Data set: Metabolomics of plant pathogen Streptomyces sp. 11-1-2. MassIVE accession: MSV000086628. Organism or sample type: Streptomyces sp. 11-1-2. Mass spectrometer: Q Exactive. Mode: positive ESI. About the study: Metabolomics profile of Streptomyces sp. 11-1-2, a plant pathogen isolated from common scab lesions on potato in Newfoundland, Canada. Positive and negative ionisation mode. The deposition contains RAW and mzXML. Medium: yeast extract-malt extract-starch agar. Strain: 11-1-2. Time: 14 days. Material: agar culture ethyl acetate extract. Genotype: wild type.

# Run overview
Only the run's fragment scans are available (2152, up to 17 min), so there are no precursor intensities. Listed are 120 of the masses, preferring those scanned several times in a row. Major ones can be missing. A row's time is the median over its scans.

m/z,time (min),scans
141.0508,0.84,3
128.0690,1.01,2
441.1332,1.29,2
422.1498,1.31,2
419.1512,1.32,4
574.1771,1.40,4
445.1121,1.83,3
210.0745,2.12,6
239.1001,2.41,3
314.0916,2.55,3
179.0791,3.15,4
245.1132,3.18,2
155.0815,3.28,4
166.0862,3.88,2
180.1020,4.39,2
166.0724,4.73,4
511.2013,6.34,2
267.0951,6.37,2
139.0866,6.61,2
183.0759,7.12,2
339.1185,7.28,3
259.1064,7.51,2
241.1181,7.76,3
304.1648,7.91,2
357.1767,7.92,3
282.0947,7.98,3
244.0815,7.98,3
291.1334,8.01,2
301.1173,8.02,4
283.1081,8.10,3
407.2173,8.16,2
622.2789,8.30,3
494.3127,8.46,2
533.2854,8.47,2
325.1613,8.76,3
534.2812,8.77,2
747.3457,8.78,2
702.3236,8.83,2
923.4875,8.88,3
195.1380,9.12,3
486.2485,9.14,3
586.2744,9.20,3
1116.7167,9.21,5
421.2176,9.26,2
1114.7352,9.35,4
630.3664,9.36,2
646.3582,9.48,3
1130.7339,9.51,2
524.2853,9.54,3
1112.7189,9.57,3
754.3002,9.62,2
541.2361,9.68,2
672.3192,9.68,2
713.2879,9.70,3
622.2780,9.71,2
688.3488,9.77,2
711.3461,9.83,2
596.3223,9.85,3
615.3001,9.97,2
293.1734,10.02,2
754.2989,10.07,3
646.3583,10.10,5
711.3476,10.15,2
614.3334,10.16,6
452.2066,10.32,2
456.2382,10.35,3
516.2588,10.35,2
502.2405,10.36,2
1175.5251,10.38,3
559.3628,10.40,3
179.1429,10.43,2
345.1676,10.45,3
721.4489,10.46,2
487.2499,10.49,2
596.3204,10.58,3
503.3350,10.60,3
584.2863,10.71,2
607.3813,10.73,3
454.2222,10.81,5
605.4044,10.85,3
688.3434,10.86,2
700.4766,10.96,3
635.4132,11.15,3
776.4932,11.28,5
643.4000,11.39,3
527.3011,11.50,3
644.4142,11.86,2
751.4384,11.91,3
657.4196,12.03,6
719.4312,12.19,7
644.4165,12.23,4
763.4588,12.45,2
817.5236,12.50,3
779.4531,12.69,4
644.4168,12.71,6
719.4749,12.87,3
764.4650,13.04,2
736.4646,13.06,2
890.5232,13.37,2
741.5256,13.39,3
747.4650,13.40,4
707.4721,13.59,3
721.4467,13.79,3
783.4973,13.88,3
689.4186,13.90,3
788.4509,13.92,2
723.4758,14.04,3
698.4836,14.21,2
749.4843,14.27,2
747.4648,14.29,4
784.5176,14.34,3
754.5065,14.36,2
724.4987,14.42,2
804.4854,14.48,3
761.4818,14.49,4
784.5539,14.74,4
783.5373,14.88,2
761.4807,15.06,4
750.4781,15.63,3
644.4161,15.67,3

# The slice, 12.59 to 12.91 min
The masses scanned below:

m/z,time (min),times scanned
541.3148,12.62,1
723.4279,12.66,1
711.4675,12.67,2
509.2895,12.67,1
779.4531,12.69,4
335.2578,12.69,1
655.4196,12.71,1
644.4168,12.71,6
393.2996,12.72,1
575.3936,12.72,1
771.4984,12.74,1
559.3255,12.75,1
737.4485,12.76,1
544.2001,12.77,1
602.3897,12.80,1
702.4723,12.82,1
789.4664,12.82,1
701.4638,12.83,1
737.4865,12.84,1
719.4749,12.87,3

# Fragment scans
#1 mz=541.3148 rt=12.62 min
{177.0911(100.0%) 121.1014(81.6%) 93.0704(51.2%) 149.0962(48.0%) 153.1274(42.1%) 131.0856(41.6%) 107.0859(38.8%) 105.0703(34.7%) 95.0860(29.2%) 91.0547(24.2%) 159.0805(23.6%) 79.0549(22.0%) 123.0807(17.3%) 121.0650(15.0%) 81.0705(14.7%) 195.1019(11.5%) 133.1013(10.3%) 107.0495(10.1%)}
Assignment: Ion formula probably C32H45O7+. (p = 0.86).
Annotated peaks: 195.1019 = C11H15O3+; 177.0911 = C11H13O2+; 159.0805 = C11H11O+; 153.1274 = C10H17O+; 149.0962 = C10H13O+; 133.1013 = C10H13+; 131.0856 = C10H11+; 123.0807 = C8H11O+; 121.1014 = C9H13+; 121.0650 = C8H9O+; 107.0859 = C8H11+; 107.0495 = C7H7O+; 105.0703 = C8H9+; 95.0860 = C7H11+; 93.0704 = C7H9+; 91.0547 = C7H7+; 81.0705 = C6H9+; 79.0549 = C6H7+

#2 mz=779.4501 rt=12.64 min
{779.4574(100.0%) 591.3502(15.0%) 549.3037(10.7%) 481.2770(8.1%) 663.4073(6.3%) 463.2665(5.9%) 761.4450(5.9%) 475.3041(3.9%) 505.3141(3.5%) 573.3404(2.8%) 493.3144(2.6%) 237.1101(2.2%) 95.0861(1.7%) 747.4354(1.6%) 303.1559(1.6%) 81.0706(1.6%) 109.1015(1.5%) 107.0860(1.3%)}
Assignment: Low-mass fragments fit 109.1015 C8H13+, 107.0860 C8H11+, 95.0861 C7H11+.

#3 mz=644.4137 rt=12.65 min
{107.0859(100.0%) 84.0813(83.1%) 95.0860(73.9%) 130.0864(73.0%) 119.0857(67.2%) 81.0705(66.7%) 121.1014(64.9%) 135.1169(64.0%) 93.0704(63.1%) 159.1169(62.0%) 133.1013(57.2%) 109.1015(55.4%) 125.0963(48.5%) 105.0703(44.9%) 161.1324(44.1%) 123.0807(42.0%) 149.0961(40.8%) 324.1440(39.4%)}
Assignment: The ion is C37H58NO8+. (p = 0.98).
Annotated peaks: 324.1440 = C16H22NO6+; 161.1324 = C12H17+; 159.1169 = C12H15+; 149.0961 = C10H13O+; 135.1169 = C10H15+; 133.1013 = C10H13+; 130.0864 = C6H12NO2+; 125.0963 = C8H13O+; 123.0807 = C8H11O+; 121.1014 = C9H13+; 119.0857 = C9H11+; 109.1015 = C8H13+; 107.0859 = C8H11+; 105.0703 = C8H9+; 95.0860 = C7H11+; 93.0704 = C7H9+; 84.0813 = C5H10N+; 81.0705 = C6H9+

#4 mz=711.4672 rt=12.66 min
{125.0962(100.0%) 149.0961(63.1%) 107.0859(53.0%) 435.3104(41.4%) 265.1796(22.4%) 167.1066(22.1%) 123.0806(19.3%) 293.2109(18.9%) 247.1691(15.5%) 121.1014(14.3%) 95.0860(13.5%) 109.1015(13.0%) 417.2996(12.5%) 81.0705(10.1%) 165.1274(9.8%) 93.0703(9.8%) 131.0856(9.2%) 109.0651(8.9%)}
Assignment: Tentative formulas, best first: C39H67O11+ 0.78. Top candidate: [M+H]+ of C39H66O11. Under C39H67O11+: assigned ions: 435.3104 C26H43O5+, 417.2996 C26H41O4+, 293.2109 C18H29O3+, 265.1796 C16H25O3+, 247.1691 C16H23O2+, 167.1066 C10H15O2+, 165.1274 C11H17O+, 149.0961 C10H13O+, 131.0856 C10H11+, 125.0962 C8H13O+, 123.0806 C8H11O+, 121.1014 C9H13+, 109.1015 C8H13+, 109.0651 C7H9O+, 107.0859 C8H11+, 95.0860 C7H11+, 93.0703 C7H9+, 81.0705 C6H9+.

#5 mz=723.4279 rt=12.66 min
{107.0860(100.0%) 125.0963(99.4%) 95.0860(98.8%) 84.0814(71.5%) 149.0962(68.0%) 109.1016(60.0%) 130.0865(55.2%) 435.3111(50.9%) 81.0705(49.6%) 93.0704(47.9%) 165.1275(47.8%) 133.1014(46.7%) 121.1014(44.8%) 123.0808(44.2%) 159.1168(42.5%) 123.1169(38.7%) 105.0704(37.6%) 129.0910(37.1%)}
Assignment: Low-mass fragments fit 165.1275 C11H17O+, 159.1168 C12H15+, 149.0962 C10H13O+, 133.1014 C10H13+, 130.0865 C6H12NO2+, 129.0910 C7H13O2+, 125.0963 C8H13O+, 123.1169 C9H15+, 123.0808 C8H11O+, 121.1014 C9H13+, 109.1016 C8H13+, 107.0860 C8H11+, 105.0704 C8H9+, 95.0860 C7H11+, 93.0704 C7H9+, 84.0814 C5H10N+. Often a marker: 84.0814 (lysine or pipecolate immonium); isomers are possible. Tentative formulas, best first: C34H63N2O14+ 0.20.

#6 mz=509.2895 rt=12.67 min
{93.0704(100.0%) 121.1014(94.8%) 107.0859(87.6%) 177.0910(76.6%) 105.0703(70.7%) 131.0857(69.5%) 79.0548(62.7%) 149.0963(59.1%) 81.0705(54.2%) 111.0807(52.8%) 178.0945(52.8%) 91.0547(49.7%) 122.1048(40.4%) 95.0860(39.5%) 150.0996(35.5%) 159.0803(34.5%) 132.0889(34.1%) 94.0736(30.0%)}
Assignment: Tentative formulas, best first: C31H41O6+ 0.73. Under C31H41O6+: assigned product ions: 177.0910 C11H13O2+, 159.0803 C11H11O+, 149.0963 C10H13O+, 131.0857 C10H11+, 121.1014 C9H13+, 111.0807 C7H11O+, 107.0859 C8H11+, 105.0703 C8H9+, 95.0860 C7H11+, 93.0704 C7H9+, 91.0547 C7H7+, 81.0705 C6H9+, 79.0548 C6H7+.

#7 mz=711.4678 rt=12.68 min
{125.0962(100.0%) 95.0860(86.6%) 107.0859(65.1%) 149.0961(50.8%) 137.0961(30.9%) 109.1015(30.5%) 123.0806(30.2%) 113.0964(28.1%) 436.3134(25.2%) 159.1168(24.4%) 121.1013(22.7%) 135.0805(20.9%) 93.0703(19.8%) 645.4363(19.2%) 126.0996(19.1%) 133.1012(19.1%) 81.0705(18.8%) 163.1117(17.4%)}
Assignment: Tentative formulas, best first: C39H67O11+ 0.85. Top candidate: [M+H]+ of C39H66O11. Under C39H67O11+: peaks explained: 645.4363 C38H61O8+, 163.1117 C11H15O+, 159.1168 C12H15+, 149.0961 C10H13O+, 137.0961 C9H13O+, 135.0805 C9H11O+, 133.1012 C10H13+, 125.0962 C8H13O+, 123.0806 C8H11O+, 121.1013 C9H13+, 113.0964 C7H13O+, 109.1015 C8H13+, 107.0859 C8H11+, 95.0860 C7H11+, 93.0703 C7H9+, 81.0705 C6H9+.

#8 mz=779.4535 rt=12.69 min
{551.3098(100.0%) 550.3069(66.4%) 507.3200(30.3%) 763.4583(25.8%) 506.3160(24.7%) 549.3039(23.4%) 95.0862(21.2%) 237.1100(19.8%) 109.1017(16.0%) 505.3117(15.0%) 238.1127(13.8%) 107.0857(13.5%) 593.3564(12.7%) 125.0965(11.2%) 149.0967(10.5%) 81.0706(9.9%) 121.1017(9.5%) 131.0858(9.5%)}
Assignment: Low-mass fragments fit 149.0967 C10H13O+, 131.0858 C10H11+, 125.0965 C8H13O+, 121.1017 C9H13+, 109.1017 C8H13+, 107.0857 C8H11+.

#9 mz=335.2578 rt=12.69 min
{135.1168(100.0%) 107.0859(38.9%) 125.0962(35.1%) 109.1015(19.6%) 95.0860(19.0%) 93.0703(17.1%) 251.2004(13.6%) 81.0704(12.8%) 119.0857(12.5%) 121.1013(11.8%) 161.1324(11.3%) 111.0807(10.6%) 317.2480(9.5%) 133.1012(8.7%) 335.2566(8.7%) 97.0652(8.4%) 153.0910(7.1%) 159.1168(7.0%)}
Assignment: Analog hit: FA 18:3;O | [M+H-H2O]+ | delta +58.0419 | +C3H6O. 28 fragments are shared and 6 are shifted. That gives C21H35O3+. The link is tentative.
Annotated peaks: 335.2566 = C21H35O3+ precursor; 317.2480 = C21H33O2+ (H2O lost); 161.1324 = C12H17+; 159.1168 = C12H15+; 153.0910 = C9H13O2+; 135.1168 = C10H15+; 133.1012 = C10H13+; 125.0962 = C8H13O+; 121.1013 = C9H13+; 119.0857 = C9H11+; 111.0807 = C7H11O+; 109.1015 = C8H13+; 107.0859 = C8H11+; 97.0652 = C6H9O+; 95.0860 = C7H11+; 93.0703 = C7H9+; 81.0704 = C6H9+

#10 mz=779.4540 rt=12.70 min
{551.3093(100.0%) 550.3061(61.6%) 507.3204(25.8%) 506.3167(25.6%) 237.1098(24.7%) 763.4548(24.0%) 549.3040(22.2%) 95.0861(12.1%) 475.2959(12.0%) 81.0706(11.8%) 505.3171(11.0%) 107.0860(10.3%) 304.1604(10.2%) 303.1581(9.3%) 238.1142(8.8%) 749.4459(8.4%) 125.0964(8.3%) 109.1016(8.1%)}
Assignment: Low-mass fragments fit 125.0964 C8H13O+, 109.1016 C8H13+, 107.0860 C8H11+, 95.0861 C7H11+.

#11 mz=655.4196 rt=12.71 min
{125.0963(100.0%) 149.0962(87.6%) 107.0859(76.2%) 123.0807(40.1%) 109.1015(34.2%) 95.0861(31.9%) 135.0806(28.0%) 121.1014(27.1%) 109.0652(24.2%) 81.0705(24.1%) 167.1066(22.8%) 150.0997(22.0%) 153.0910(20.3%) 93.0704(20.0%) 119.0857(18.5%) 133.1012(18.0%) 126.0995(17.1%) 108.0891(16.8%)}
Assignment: Ion formula probably C37H60NaO8+. A better scan would help confirm this. (p = 0.51).
Annotated peaks: 167.1066 = C10H15O2+; 153.0910 = C9H13O2+; 149.0962 = C10H13O+; 135.0806 = C9H11O+; 133.1012 = C10H13+; 125.0963 = C8H13O+; 123.0807 = C8H11O+; 121.1014 = C9H13+; 119.0857 = C9H11+; 109.1015 = C8H13+; 109.0652 = C7H9O+; 107.0859 = C8H11+; 95.0861 = C7H11+; 93.0704 = C7H9+; 81.0705 = C6H9+

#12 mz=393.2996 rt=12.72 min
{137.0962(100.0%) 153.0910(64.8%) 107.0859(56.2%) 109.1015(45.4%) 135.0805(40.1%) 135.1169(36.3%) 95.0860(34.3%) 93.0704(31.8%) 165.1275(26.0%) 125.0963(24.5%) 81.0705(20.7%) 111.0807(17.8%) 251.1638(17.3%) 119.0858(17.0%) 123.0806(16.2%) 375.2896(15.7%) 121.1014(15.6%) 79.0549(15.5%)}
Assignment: The ion is C24H41O4+. (p = 0.99).
Annotated peaks: 375.2896 = C24H39O3+ (H2O lost); 251.1638 = C15H23O3+; 165.1275 = C11H17O+; 153.0910 = C9H13O2+; 137.0962 = C9H13O+; 135.1169 = C10H15+; 135.0805 = C9H11O+; 125.0963 = C8H13O+; 123.0806 = C8H11O+; 121.1014 = C9H13+; 119.0858 = C9H11+; 111.0807 = C7H11O+; 109.1015 = C8H13+; 107.0859 = C8H11+; 95.0860 = C7H11+; 93.0704 = C7H9+; 81.0705 = C6H9+; 79.0549 = C6H7+

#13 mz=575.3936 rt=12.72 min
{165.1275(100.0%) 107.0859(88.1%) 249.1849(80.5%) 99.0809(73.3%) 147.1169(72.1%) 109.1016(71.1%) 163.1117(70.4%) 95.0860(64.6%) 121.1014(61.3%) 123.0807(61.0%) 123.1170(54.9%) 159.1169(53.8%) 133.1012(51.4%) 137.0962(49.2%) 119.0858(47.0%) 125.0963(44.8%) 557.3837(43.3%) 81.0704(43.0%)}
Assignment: Ion formula probably C34H55O7+. (p = 0.63).
Annotated peaks: 557.3837 = C34H53O6+ (H2O lost); 249.1849 = C16H25O2+; 165.1275 = C11H17O+; 163.1117 = C11H15O+; 159.1169 = C12H15+; 147.1169 = C11H15+; 137.0962 = C9H13O+; 133.1012 = C10H13+; 125.0963 = C8H13O+; 123.1170 = C9H15+; 123.0807 = C8H11O+; 121.1014 = C9H13+; 119.0858 = C9H11+; 109.1016 = C8H13+; 107.0859 = C8H11+; 99.0809 = C6H11O+; 95.0860 = C7H11+; 81.0704 = C6H9+

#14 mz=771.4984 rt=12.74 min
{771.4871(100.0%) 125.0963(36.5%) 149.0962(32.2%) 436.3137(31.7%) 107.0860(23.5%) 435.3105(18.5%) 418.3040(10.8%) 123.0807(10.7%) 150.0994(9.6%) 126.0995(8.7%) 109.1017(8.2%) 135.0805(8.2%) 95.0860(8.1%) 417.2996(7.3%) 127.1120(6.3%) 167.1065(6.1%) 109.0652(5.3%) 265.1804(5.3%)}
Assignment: Low-mass fragments fit 149.0962 C10H13O+, 135.0805 C9H11O+, 127.1120 C8H15O+, 125.0963 C8H13O+, 123.0807 C8H11O+, 109.1017 C8H13+, 109.0652 C7H9O+, 107.0860 C8H11+, 95.0860 C7H11+.

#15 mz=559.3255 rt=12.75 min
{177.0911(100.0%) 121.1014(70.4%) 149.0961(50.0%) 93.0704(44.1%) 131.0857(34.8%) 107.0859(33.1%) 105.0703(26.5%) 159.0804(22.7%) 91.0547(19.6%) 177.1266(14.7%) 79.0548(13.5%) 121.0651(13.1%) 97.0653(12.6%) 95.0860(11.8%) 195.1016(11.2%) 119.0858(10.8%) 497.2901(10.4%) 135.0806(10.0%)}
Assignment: Low-mass fragments fit 159.0804 C11H11O+, 149.0961 C10H13O+, 135.0806 C9H11O+, 131.0857 C10H11+, 121.1014 C9H13+, 121.0651 C8H9O+, 119.0858 C9H11+, 107.0859 C8H11+, 105.0703 C8H9+, 97.0653 C6H9O+, 95.0860 C7H11+, 93.0704 C7H9+, 91.0547 C7H7+, 79.0548 C6H7+. Often a marker: 91.0547 (benzyl or tropylium); isomers are possible. Tentative formulas, best first: C32H47O8+ 0.38; C24H51N2O10S+ 0.09.

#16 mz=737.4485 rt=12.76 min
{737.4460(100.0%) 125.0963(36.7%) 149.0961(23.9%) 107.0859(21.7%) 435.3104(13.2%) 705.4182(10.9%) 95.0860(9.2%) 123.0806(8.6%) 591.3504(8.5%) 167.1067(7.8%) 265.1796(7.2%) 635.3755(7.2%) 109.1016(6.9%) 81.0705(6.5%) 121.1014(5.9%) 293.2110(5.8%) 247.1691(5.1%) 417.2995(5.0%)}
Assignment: Ion formula probably C40H65O12+. (p = 0.55).
Chance of each structure for C40H66O13 [M+H-H2O]+: Laidlomycin propionate, CCC(=O)OCC1(O)OC(C2CC(C)C(C3(C)CCC(C4(C)CCC5(CC(O)C(C)C(C(C)C(OC(=O)CC)C(C)C(=O)O)O5)O4)O3)O2)C(C)CC1C 0.24; none of these 0.76
Annotated peaks: 737.4460 = C40H65O12+ precursor; 435.3104 = C26H43O5+; 417.2995 = C26H41O4+; 293.2110 = C18H29O3+; 265.1796 = C16H25O3+; 247.1691 = C16H23O2+; 167.1067 = C10H15O2+; 149.0961 = C10H13O+; 125.0963 = C8H13O+; 123.0806 = C8H11O+; 121.1014 = C9H13+; 109.1016 = C8H13+; 107.0859 = C8H11+; 95.0860 = C7H11+; 81.0705 = C6H9+

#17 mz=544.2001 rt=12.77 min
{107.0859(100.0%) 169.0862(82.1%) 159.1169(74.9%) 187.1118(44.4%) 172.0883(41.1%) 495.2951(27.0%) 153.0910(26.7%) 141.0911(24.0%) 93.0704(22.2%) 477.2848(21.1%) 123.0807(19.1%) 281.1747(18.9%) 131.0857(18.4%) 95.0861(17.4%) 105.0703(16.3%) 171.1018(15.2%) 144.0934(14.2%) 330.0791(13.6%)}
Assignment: Tentative formulas, best first: C28H34NO8S+ 0.69. Top candidate: [M+H]+ of C28H33NO8S. Under C28H34NO8S+: assigned ions: 330.0791 C17H16NO4S+, 281.1747 C16H25O4+, 187.1118 C13H15O+, 171.1018 C9H15O3+, 169.0862 C9H13O3+, 159.1169 C12H15+, 153.0910 C9H13O2+, 141.0911 C8H13O2+, 131.0857 C10H11+, 123.0807 C8H11O+, 107.0859 C8H11+, 105.0703 C8H9+, 95.0861 C7H11+, 93.0704 C7H9+.

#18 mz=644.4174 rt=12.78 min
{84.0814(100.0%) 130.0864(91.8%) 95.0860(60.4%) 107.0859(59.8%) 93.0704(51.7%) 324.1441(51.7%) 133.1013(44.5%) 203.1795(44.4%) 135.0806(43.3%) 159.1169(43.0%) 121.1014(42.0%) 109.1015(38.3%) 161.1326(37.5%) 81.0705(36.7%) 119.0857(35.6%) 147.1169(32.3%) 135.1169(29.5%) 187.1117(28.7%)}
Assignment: The ion is C37H58NO8+. (p = 0.98).
Annotated peaks: 324.1441 = C16H22NO6+; 203.1795 = C15H23+; 187.1117 = C13H15O+; 161.1326 = C12H17+; 159.1169 = C12H15+; 147.1169 = C11H15+; 135.1169 = C10H15+; 135.0806 = C9H11O+; 133.1013 = C10H13+; 130.0864 = C6H12NO2+; 121.1014 = C9H13+; 119.0857 = C9H11+; 109.1015 = C8H13+; 107.0859 = C8H11+; 95.0860 = C7H11+; 93.0704 = C7H9+; 84.0814 = C5H10N+; 81.0705 = C6H9+

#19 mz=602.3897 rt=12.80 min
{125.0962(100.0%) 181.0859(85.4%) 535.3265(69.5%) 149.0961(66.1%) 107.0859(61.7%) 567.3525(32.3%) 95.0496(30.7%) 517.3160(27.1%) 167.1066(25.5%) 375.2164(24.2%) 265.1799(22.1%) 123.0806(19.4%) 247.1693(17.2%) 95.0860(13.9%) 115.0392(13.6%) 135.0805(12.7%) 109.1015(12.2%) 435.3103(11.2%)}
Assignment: Ion C31H56NO10+, likely [M+NH4]+ of C31H52O10; structure open. (p = 0.79).
Annotated peaks: 567.3525 = C31H51O9+ (H2O + NH3 lost); 535.3265 = C30H47O8+; 517.3160 = C30H45O7+; 435.3103 = C26H43O5+; 265.1799 = C16H25O3+; 247.1693 = C16H23O2+; 181.0859 = C10H13O3+; 167.1066 = C10H15O2+; 149.0961 = C10H13O+; 135.0805 = C9H11O+; 125.0962 = C8H13O+; 123.0806 = C8H11O+; 115.0392 = C5H7O3+; 109.1015 = C8H13+; 107.0859 = C8H11+; 95.0860 = C7H11+; 95.0496 = C6H7O+

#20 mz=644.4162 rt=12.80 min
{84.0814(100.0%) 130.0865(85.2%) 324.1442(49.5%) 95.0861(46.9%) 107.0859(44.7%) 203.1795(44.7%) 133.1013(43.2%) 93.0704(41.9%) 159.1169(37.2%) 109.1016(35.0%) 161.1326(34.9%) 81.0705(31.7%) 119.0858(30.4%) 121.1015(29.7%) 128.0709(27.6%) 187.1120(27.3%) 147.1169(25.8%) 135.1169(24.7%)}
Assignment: The ion is C37H58NO8+. (p = 0.98).
Annotated peaks: 324.1442 = C16H22NO6+; 203.1795 = C15H23+; 187.1120 = C13H15O+; 161.1326 = C12H17+; 159.1169 = C12H15+; 147.1169 = C11H15+; 135.1169 = C10H15+; 133.1013 = C10H13+; 130.0865 = C6H12NO2+; 128.0709 = C6H10NO2+; 121.1015 = C9H13+; 119.0858 = C9H11+; 109.1016 = C8H13+; 107.0859 = C8H11+; 95.0861 = C7H11+; 93.0704 = C7H9+; 84.0814 = C5H10N+; 81.0705 = C6H9+

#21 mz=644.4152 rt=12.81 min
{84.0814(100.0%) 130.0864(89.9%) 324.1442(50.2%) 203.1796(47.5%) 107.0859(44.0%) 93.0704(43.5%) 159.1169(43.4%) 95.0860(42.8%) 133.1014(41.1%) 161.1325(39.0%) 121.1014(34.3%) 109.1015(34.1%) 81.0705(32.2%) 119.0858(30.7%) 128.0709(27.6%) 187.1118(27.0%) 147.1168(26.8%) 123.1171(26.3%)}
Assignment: The ion is C37H58NO8+. (p = 0.98).
Annotated peaks: 324.1442 = C16H22NO6+; 203.1796 = C15H23+; 187.1118 = C13H15O+; 161.1325 = C12H17+; 159.1169 = C12H15+; 147.1168 = C11H15+; 133.1014 = C10H13+; 130.0864 = C6H12NO2+; 128.0709 = C6H10NO2+; 123.1171 = C9H15+; 121.1014 = C9H13+; 119.0858 = C9H11+; 109.1015 = C8H13+; 107.0859 = C8H11+; 95.0860 = C7H11+; 93.0704 = C7H9+; 84.0814 = C5H10N+; 81.0705 = C6H9+

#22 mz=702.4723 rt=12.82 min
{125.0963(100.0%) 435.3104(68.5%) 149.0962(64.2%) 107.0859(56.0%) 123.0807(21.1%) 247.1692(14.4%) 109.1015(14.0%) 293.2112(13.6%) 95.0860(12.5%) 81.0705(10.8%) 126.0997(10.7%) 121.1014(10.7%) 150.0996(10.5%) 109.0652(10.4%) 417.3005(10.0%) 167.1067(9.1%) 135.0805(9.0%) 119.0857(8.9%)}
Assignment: Low-mass fragments fit 149.0962 C10H13O+, 135.0805 C9H11O+, 125.0963 C8H13O+, 123.0807 C8H11O+, 121.1014 C9H13+, 119.0857 C9H11+, 109.1015 C8H13+, 109.0652 C7H9O+, 107.0859 C8H11+, 95.0860 C7H11+, 81.0705 C6H9+. Tentative formulas, best first: C44H64NO6+ 0.47; C36H68N3O8S+ 0.11.

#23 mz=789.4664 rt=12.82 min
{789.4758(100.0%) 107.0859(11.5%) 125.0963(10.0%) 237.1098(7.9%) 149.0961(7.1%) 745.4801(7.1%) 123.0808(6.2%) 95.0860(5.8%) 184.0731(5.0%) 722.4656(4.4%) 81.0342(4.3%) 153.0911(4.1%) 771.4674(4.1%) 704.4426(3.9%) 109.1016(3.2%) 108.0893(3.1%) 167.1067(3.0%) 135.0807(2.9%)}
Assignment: Low-mass fragments fit 153.0911 C9H13O2+, 149.0961 C10H13O+, 135.0807 C9H11O+, 125.0963 C8H13O+, 123.0808 C8H11O+, 109.1016 C8H13+, 107.0859 C8H11+, 95.0860 C7H11+.

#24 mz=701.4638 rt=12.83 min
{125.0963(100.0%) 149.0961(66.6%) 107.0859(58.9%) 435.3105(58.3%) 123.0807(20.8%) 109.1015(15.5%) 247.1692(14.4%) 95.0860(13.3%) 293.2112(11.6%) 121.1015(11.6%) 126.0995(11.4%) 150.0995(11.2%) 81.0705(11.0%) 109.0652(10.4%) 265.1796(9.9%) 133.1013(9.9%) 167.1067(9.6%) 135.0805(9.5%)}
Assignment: The ion is C41H65O9+. (p = 0.94).
Annotated peaks: 435.3105 = C26H43O5+; 293.2112 = C18H29O3+; 265.1796 = C16H25O3+; 247.1692 = C16H23O2+; 167.1067 = C10H15O2+; 149.0961 = C10H13O+; 135.0805 = C9H11O+; 133.1013 = C10H13+; 125.0963 = C8H13O+; 123.0807 = C8H11O+; 121.1015 = C9H13+; 109.1015 = C8H13+; 109.0652 = C7H9O+; 107.0859 = C8H11+; 95.0860 = C7H11+; 81.0705 = C6H9+

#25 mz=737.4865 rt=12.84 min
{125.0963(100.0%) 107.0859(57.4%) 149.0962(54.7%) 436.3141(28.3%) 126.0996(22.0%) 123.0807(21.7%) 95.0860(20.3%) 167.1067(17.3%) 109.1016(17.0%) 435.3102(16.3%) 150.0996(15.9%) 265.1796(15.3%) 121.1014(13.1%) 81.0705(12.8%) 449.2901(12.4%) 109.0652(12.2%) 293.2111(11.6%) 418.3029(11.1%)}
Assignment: Low-mass fragments fit 149.0962 C10H13O+, 125.0963 C8H13O+, 123.0807 C8H11O+, 121.1014 C9H13+, 109.1016 C8H13+, 109.0652 C7H9O+, 107.0859 C8H11+, 95.0860 C7H11+. Tentative formulas, best first: C40H70N2O8P+ 0.29.

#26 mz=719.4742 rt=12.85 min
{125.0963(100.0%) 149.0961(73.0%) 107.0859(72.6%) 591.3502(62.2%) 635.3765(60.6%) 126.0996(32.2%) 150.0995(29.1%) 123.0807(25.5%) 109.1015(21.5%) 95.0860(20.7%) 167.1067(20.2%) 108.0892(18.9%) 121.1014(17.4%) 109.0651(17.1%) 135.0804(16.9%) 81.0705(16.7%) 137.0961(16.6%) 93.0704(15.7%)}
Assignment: Low-mass fragments fit 149.0961 C10H13O+, 137.0961 C9H13O+, 135.0804 C9H11O+, 125.0963 C8H13O+, 123.0807 C8H11O+, 121.1014 C9H13+, 109.1015 C8H13+, 109.0651 C7H9O+, 107.0859 C8H11+, 95.0860 C7H11+, 93.0704 C7H9+, 81.0705 C6H9+. Tentative formulas, best first: C41H67O10+ 0.15.

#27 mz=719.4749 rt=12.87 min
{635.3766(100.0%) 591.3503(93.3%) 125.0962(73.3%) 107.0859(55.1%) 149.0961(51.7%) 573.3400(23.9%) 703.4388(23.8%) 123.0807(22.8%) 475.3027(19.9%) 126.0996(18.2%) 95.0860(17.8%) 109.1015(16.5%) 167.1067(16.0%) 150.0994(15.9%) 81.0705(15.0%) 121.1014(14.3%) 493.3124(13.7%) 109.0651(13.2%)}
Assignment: Low-mass fragments fit 149.0961 C10H13O+, 125.0962 C8H13O+, 123.0807 C8H11O+, 121.1014 C9H13+, 109.1015 C8H13+, 109.0651 C7H9O+, 107.0859 C8H11+, 95.0860 C7H11+, 81.0705 C6H9+.

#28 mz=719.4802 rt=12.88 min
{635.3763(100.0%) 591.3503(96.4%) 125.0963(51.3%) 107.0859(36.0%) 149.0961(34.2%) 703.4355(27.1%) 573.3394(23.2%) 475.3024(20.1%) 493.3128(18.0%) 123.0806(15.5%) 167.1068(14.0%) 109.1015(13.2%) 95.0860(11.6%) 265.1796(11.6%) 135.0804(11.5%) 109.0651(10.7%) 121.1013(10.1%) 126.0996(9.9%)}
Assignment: Low-mass fragments fit 149.0961 C10H13O+, 135.0804 C9H11O+, 125.0963 C8H13O+, 123.0806 C8H11O+, 121.1013 C9H13+, 109.1015 C8H13+, 109.0651 C7H9O+, 107.0859 C8H11+, 95.0860 C7H11+.

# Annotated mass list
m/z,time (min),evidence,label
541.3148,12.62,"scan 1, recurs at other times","tentatively C32H45O7+ (perhaps background, or a peak's tail)"
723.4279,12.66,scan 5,unknown
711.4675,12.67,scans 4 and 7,unknown
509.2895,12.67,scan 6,unknown
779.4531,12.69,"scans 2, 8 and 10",unknown
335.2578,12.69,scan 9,C21H35O3+
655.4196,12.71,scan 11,tentatively C37H60NaO8+
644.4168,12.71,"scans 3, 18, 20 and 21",C37H58NO8+
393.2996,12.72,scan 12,C24H41O4+
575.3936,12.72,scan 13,tentatively C34H55O7+
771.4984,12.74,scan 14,unknown
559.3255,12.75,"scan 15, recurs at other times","unknown (perhaps background, or a peak's tail)"
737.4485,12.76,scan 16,tentatively C40H65O12+
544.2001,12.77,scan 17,unknown
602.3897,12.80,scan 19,probably C31H52O10 [M+NH4]+
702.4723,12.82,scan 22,unknown
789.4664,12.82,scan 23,unknown
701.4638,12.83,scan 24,C41H65O9+
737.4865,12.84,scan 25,unknown
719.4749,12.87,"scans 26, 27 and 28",unknown